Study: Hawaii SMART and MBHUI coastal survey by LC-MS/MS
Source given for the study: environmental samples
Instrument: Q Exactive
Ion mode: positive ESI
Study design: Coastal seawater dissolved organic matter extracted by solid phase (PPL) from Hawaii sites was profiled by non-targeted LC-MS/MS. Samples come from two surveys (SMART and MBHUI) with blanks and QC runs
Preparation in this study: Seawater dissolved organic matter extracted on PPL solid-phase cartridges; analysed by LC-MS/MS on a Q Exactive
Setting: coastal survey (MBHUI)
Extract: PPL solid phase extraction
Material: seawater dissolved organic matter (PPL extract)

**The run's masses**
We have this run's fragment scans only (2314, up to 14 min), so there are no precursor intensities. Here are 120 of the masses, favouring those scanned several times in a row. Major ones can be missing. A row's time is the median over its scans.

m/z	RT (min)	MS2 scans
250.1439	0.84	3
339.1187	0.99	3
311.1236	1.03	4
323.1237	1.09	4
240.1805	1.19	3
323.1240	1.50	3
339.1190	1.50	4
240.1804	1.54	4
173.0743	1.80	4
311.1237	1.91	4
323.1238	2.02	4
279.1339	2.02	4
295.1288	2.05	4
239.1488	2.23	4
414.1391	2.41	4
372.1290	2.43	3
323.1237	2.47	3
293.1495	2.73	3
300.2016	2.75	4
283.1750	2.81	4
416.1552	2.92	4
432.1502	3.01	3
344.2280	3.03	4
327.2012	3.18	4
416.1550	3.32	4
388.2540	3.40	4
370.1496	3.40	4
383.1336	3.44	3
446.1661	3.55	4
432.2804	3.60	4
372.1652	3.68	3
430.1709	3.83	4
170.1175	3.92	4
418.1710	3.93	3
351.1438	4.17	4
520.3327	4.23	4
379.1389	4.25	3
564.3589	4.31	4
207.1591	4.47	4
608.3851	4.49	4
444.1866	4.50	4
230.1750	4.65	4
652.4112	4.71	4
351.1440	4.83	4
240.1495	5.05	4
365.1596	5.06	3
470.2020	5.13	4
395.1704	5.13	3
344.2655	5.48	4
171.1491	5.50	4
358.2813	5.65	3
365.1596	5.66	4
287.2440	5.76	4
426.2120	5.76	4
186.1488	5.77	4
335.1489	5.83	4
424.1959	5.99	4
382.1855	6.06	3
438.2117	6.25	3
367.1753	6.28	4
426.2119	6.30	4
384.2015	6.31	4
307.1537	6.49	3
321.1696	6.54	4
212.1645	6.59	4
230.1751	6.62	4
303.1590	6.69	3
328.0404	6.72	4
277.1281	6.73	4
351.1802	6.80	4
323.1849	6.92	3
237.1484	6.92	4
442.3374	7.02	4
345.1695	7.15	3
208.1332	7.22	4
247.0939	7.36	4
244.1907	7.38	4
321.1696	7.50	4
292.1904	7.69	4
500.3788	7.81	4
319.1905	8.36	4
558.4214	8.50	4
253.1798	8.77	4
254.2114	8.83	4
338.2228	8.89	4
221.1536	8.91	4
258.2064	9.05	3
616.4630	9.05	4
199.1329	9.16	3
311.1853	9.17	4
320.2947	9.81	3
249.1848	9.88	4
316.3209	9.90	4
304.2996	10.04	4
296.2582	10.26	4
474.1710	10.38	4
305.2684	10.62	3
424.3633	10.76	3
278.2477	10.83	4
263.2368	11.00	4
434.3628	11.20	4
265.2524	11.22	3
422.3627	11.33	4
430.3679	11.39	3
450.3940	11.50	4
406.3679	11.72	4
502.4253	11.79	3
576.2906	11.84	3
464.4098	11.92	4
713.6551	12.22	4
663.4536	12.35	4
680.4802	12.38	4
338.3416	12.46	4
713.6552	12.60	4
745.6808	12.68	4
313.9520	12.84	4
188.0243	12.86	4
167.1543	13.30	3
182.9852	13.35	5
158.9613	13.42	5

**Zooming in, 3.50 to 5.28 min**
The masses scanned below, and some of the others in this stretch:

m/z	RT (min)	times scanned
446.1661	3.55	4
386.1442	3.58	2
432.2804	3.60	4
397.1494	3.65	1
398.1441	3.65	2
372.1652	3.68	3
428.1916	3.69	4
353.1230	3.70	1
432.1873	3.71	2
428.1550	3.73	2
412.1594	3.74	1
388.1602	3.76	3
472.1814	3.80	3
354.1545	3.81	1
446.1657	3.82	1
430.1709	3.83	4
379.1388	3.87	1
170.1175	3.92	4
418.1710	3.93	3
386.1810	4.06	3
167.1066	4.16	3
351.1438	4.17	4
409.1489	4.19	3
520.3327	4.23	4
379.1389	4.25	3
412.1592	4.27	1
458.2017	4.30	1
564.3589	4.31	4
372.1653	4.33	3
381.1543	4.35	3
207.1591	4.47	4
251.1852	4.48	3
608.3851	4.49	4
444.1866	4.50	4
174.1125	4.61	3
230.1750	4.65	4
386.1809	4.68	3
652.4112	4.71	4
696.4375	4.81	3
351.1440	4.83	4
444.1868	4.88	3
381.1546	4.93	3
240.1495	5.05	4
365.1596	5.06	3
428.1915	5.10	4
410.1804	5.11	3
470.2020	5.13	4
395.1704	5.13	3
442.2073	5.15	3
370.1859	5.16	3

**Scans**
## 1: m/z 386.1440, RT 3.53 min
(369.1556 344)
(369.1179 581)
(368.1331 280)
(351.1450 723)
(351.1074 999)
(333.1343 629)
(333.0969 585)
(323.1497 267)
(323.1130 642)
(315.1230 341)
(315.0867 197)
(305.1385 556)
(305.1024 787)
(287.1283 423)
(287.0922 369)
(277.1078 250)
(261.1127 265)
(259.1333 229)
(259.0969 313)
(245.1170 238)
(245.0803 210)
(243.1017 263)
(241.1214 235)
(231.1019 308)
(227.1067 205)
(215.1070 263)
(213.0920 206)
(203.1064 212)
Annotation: Likely formula C17H20O9 ([M+NH4]+, ion C17H24NO9+). (p = 0.95).
Assigned peaks: 203.1064: C13H15O2+; 213.0920: C14H13O2+; 215.1070: C14H15O2+; 227.1067: C15H15O2+; 231.1019: C14H15O3+; 243.1017: C15H15O3+; 259.0969: C15H15O4+; 259.1333: C16H19O3+; 261.1127: C15H17O4+; 277.1078: C15H17O5+; 287.0922: C16H15O5+; 305.1024: C16H17O6+; 315.0867: C17H15O6+; 323.1130: C16H19O7+; 333.0969: C17H17O7+

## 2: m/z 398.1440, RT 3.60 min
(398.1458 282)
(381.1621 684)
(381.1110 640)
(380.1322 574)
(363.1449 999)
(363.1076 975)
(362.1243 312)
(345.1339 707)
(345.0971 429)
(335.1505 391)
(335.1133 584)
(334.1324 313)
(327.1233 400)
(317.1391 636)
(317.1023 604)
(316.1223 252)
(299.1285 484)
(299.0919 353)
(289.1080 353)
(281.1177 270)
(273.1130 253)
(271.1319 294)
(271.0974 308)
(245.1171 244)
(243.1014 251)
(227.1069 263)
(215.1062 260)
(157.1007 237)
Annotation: The ion is C18H24NO9+. (p = 0.95).
Assigned peaks: 227.1069: C15H15O2+; 243.1014: C15H15O3+; 245.1171: C15H17O3+; 271.0974: C16H15O4+; 273.1130: C16H17O4+; 289.1080: C16H17O5+; 299.0919: C17H15O5+; 317.1023: C17H17O6+; 335.1133: C17H19O7+; 345.0971: C18H17O7+; 362.1243: C18H20NO7+; 363.1076: C18H19O8+; 398.1458: C18H24NO9+ (precursor)

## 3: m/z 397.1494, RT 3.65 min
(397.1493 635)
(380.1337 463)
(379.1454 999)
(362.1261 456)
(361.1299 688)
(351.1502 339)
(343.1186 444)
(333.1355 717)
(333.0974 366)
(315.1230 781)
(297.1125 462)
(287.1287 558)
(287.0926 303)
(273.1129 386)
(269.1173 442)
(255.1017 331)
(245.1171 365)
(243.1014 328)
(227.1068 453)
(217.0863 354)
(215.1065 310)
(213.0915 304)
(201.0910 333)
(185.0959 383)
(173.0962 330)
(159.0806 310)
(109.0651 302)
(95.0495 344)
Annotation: Likely formula C19H24O9 ([M+H]+, ion C19H25O9+). (p = 0.95).
Assigned peaks: 95.0495: C6H7O+; 109.0651: C7H9O+; 159.0806: C11H11O+; 173.0962: C12H13O+; 185.0959: C13H13O+; 201.0910: C13H13O2+; 213.0915: C14H13O2+; 215.1065: C14H15O2+; 217.0863: C13H13O3+; 227.1068: C15H15O2+; 245.1171: C15H17O3+; 255.1017: C16H15O3+; 269.1173: C17H17O3+; 273.1129: C16H17O4+; 287.0926: C16H15O5+; 287.1287: C17H19O4+; 297.1125: C18H17O4+; 315.1230: C18H19O5+; 333.0974: C17H17O7+; 333.1355: C18H21O6+; 343.1186: C19H19O6+; 361.1299: C19H21O7+; 397.1493: C19H25O9+ (precursor)

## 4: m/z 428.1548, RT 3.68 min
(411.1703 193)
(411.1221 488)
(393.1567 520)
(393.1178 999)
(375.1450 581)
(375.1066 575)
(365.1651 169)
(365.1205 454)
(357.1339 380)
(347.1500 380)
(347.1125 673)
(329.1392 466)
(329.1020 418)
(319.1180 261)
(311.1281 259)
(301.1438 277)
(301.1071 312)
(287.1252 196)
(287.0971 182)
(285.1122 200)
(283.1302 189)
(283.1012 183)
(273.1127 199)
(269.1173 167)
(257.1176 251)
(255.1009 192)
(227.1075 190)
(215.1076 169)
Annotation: Likely formula C19H22O10 ([M+NH4]+, ion C19H26NO10+).

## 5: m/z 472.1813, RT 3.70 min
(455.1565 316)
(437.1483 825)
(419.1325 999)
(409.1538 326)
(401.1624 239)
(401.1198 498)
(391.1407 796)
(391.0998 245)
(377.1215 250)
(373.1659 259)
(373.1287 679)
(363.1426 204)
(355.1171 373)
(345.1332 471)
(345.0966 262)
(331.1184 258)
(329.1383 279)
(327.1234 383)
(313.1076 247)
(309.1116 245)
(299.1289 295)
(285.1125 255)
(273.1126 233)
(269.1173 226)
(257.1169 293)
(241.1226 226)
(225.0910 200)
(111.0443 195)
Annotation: Likely formula C21H26O11 ([M+NH4]+, ion C21H30NO11+).

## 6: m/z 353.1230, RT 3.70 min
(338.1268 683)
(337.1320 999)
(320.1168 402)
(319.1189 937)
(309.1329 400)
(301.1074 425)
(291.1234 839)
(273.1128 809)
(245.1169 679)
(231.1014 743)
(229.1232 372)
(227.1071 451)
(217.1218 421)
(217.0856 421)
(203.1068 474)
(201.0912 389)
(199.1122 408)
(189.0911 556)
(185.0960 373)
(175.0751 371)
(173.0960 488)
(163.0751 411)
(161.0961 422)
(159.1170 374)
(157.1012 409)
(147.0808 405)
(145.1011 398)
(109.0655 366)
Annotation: Ion formula probably C17H21O8+. Possibly formed in the source. (p = 0.76).
Assigned peaks: 109.0655: C7H9O+; 145.1011: C11H13+; 147.0808: C10H11O+; 157.1012: C12H13+; 159.1170: C12H15+; 161.0961: C11H13O+; 163.0751: C10H11O2+; 173.0960: C12H13O+; 175.0751: C11H11O2+; 185.0960: C13H13O+; 189.0911: C12H13O2+; 199.1122: C14H15O+; 201.0912: C13H13O2+; 203.1068: C13H15O2+; 227.1071: C15H15O2+; 229.1232: C15H17O2+; 231.1014: C14H15O3+; 273.1128: C16H17O4+; 291.1234: C16H19O5+

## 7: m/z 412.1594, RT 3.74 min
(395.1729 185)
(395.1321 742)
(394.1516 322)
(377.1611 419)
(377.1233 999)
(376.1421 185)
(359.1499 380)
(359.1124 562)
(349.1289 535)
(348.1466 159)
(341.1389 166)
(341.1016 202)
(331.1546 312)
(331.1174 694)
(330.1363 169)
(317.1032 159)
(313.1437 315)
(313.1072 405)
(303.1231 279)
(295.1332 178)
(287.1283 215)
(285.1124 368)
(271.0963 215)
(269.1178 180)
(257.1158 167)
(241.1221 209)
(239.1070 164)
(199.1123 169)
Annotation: The ion is C19H26NO9+.

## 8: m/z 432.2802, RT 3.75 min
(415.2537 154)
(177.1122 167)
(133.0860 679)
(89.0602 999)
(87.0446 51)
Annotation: Likely Nonaethylene glycol, OCCOCCOCCOCCOCCOCCOCCOCCOCCO (C18H38O10, [M+NH4]+). (p = 0.88). Class: Organooxygen compounds.
Assigned peaks: 87.0446: C4H7O2+; 89.0602: C4H9O2+ (*CCOCCO); 133.0860: C6H13O3+ (*CCOCCOCCO); 177.1122: C8H17O4+ (*CCOCCOCCOCCO)
Structure candidates for C18H38O10 [M+NH4]+, most likely first: 0.88 Nonaethylene glycol, OCCOCCOCCOCCOCCOCCOCCOCCOCCO; 0.12 other

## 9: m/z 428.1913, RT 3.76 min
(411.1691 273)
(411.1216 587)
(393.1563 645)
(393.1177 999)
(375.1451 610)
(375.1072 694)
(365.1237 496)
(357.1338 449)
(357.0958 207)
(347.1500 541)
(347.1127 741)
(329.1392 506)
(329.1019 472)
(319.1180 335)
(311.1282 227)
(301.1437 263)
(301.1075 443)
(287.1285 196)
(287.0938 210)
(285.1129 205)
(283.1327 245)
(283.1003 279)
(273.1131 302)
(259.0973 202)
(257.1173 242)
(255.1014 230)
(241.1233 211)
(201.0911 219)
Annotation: Likely formula C20H26O9 ([M+NH4]+, ion C20H30NO9+). (p = 0.96).
Assigned peaks: 201.0911: C13H13O2+; 285.1129: C17H17O4+; 287.1285: C17H19O4+; 301.1075: C17H17O5+; 301.1437: C18H21O4+; 311.1282: C19H19O4+; 319.1180: C17H19O6+; 329.1392: C19H21O5+; 347.1127: C18H19O7+; 347.1500: C19H23O6+; 357.1338: C20H21O6+; 365.1237: C18H21O8+; 375.1451: C20H23O7+; 393.1563: C20H25O8+

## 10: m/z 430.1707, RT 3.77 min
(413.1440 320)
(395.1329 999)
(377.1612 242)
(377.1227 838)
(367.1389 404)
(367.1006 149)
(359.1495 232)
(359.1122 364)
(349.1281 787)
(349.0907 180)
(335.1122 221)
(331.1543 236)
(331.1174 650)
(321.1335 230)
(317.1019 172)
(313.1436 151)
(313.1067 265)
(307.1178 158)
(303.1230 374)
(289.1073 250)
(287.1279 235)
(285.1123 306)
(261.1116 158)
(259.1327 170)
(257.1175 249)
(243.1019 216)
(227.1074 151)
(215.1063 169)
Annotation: Likely formula C19H24O10 ([M+NH4]+, ion C19H28NO10+).

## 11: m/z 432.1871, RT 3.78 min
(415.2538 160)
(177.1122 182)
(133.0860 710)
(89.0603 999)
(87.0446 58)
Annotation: Ion formula probably C19H30NO10+. (p = 0.81).
Assigned peaks: 87.0446: C4H7O2+; 89.0603: C4H9O2+; 133.0860: C6H13O3+; 177.1122: C8H17O4+

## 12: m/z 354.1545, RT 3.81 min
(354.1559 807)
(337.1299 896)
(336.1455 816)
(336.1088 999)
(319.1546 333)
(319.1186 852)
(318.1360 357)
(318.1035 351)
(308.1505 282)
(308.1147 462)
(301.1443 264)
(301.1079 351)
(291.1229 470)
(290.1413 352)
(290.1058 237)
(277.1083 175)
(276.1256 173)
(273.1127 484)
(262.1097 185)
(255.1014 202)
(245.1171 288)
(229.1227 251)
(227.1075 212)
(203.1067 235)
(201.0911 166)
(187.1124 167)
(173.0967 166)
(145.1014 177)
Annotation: The ion is C17H24NO7+. (p = 0.91).
Assigned peaks: 145.1014: C11H13+; 173.0967: C12H13O+; 187.1124: C13H15O+; 201.0911: C13H13O2+; 203.1067: C13H15O2+; 227.1075: C15H15O2+; 229.1227: C15H17O2+; 245.1171: C15H17O3+; 273.1127: C16H17O4+; 277.1083: C15H17O5+; 291.1229: C16H19O5+; 301.1079: C17H17O5+; 308.1147: C15H18NO6+; 308.1505: C16H22NO5+; 319.1186: C17H19O6+; 336.1455: C17H22NO6+; 337.1299: C17H21O7+; 354.1559: C17H24NO7+ (precursor)

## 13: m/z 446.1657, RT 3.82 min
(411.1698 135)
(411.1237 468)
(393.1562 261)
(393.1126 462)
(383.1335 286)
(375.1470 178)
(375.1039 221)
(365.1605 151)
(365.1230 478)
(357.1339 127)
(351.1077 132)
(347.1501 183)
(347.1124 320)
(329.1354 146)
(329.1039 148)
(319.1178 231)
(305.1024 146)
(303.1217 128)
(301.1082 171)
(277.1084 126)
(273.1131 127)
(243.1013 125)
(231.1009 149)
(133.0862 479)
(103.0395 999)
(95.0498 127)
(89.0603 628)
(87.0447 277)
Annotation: Likely formula C19H24O11 ([M+NH4]+, ion C19H28NO11+). (p = 0.90).
Assigned peaks: 87.0447: C4H7O2+; 89.0603: C4H9O2+; 95.0498: C6H7O+; 103.0395: C4H7O3+; 133.0862: C6H13O3+; 273.1131: C16H17O4+; 277.1084: C15H17O5+; 301.1082: C17H17O5+; 305.1024: C16H17O6+; 319.1178: C17H19O6+; 329.1039: C18H17O6+; 351.1077: C17H19O8+

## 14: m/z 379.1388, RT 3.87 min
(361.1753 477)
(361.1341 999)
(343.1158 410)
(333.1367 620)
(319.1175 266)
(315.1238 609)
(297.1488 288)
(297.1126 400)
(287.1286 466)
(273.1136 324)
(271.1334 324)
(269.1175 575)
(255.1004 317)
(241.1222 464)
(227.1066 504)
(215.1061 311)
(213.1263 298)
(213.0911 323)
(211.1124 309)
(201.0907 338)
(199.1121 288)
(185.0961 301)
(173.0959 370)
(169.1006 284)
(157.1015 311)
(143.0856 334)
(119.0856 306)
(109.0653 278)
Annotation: Neutral losses: CH2O2 + H2O to 315.1238. By mass alone: 157.1015 C12H13+, 143.0856 C11H11+, 119.0856 C9H11+, 109.0653 C7H9O+.

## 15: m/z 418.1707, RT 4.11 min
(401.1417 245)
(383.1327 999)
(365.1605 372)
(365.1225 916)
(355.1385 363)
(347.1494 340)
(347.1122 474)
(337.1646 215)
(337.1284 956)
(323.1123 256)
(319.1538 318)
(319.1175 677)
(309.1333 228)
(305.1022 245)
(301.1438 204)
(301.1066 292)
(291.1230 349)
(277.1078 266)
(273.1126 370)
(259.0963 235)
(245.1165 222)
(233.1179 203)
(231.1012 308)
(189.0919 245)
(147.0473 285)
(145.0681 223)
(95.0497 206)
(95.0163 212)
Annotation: Likely formula C18H24O10 ([M+NH4]+, ion C18H28NO10+).

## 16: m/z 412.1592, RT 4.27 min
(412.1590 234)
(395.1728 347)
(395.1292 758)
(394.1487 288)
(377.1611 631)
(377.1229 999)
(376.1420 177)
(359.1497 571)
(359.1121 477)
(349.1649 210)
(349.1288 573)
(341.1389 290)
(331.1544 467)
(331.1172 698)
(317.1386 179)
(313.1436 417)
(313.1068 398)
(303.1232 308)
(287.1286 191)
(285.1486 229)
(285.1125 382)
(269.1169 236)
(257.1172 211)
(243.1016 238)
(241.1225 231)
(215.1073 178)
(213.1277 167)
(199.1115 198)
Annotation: Likely formula C19H22O9 ([M+NH4]+, ion C19H26NO9+).

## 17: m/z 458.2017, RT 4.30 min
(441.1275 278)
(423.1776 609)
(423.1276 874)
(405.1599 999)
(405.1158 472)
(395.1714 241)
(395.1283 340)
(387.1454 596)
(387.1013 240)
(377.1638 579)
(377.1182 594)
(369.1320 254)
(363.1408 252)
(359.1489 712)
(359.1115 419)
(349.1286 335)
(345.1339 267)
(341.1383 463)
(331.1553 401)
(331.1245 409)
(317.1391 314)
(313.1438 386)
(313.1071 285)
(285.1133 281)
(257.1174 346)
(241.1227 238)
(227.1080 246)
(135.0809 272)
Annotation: The ion is C21H32NO10+. This ion alone may not settle the call.

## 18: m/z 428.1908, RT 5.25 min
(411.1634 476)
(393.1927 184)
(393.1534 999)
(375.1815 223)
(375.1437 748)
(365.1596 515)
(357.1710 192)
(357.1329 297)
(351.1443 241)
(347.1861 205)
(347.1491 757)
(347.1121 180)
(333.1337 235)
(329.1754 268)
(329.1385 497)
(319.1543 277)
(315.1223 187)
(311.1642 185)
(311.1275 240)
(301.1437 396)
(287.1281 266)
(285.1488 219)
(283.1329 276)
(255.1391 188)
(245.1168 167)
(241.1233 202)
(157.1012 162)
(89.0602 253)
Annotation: Likely formula C20H26O9 ([M+NH4]+, ion C20H30NO9+). (p = 0.96).
Assigned peaks: 89.0602: C4H9O2+; 157.1012: C12H13+; 255.1391: C17H19O2+; 283.1329: C18H19O3+; 285.1488: C18H21O3+; 287.1281: C17H19O4+; 301.1437: C18H21O4+; 319.1543: C18H23O5+; 329.1385: C19H21O5+; 333.1337: C18H21O6+; 347.1491: C19H23O6+; 351.1443: C18H23O7+; 365.1596: C19H25O7+

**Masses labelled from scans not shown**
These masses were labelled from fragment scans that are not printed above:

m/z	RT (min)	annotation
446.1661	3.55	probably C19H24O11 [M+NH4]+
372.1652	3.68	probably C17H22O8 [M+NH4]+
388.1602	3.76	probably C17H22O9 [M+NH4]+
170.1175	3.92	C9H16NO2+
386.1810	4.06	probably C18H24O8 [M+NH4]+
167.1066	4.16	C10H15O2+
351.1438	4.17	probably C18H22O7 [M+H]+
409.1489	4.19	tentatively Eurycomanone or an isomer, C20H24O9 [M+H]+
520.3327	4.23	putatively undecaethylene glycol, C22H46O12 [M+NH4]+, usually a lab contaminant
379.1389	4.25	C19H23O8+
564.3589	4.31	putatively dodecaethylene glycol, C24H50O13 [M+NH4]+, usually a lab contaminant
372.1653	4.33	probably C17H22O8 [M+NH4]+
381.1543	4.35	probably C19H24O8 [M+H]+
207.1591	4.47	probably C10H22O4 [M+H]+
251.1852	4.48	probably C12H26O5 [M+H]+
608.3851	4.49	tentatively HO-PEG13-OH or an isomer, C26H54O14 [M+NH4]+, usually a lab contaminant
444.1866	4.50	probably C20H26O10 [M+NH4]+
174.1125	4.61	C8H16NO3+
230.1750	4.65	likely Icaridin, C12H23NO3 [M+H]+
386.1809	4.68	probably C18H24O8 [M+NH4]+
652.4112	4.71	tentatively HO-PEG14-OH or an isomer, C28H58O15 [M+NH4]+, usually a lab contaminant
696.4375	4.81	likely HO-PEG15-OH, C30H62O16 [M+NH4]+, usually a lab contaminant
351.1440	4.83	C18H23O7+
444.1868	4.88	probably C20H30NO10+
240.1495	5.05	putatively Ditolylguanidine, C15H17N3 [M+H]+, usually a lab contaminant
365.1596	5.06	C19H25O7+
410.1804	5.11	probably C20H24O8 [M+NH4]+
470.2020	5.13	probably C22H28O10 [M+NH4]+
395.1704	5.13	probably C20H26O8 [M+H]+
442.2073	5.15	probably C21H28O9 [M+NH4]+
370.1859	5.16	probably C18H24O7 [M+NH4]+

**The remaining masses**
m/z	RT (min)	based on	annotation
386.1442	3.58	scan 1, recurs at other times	probably C17H20O9 [M+NH4]+ (perhaps background, or a peak's tail)
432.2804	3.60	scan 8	likely Nonaethylene glycol, C18H38O10 [M+NH4]+, usually a lab contaminant
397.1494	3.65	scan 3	probably C19H24O9 [M+H]+
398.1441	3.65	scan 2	C18H24NO9+
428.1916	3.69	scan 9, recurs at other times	probably C20H26O9 [M+NH4]+ (perhaps background, or a peak's tail)
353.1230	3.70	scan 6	tentatively C17H21O8+
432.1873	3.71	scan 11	tentatively C19H30NO10+
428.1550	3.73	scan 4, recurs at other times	probably C19H22O10 [M+NH4]+ (perhaps background, or a peak's tail)
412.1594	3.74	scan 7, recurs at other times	probably C19H26NO9+ (perhaps background, or a peak's tail)
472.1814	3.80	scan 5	probably C21H26O11 [M+NH4]+
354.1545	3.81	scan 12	C17H24NO7+
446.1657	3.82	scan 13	probably C19H24O11 [M+NH4]+
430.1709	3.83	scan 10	probably C19H24O10 [M+NH4]+
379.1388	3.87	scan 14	unknown
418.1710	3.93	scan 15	probably C18H24O10 [M+NH4]+
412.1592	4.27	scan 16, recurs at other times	probably C19H22O9 [M+NH4]+ (perhaps background, or a peak's tail)
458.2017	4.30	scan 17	probably C21H32NO10+
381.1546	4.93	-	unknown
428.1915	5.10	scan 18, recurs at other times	probably C20H26O9 [M+NH4]+ (perhaps background, or a peak's tail)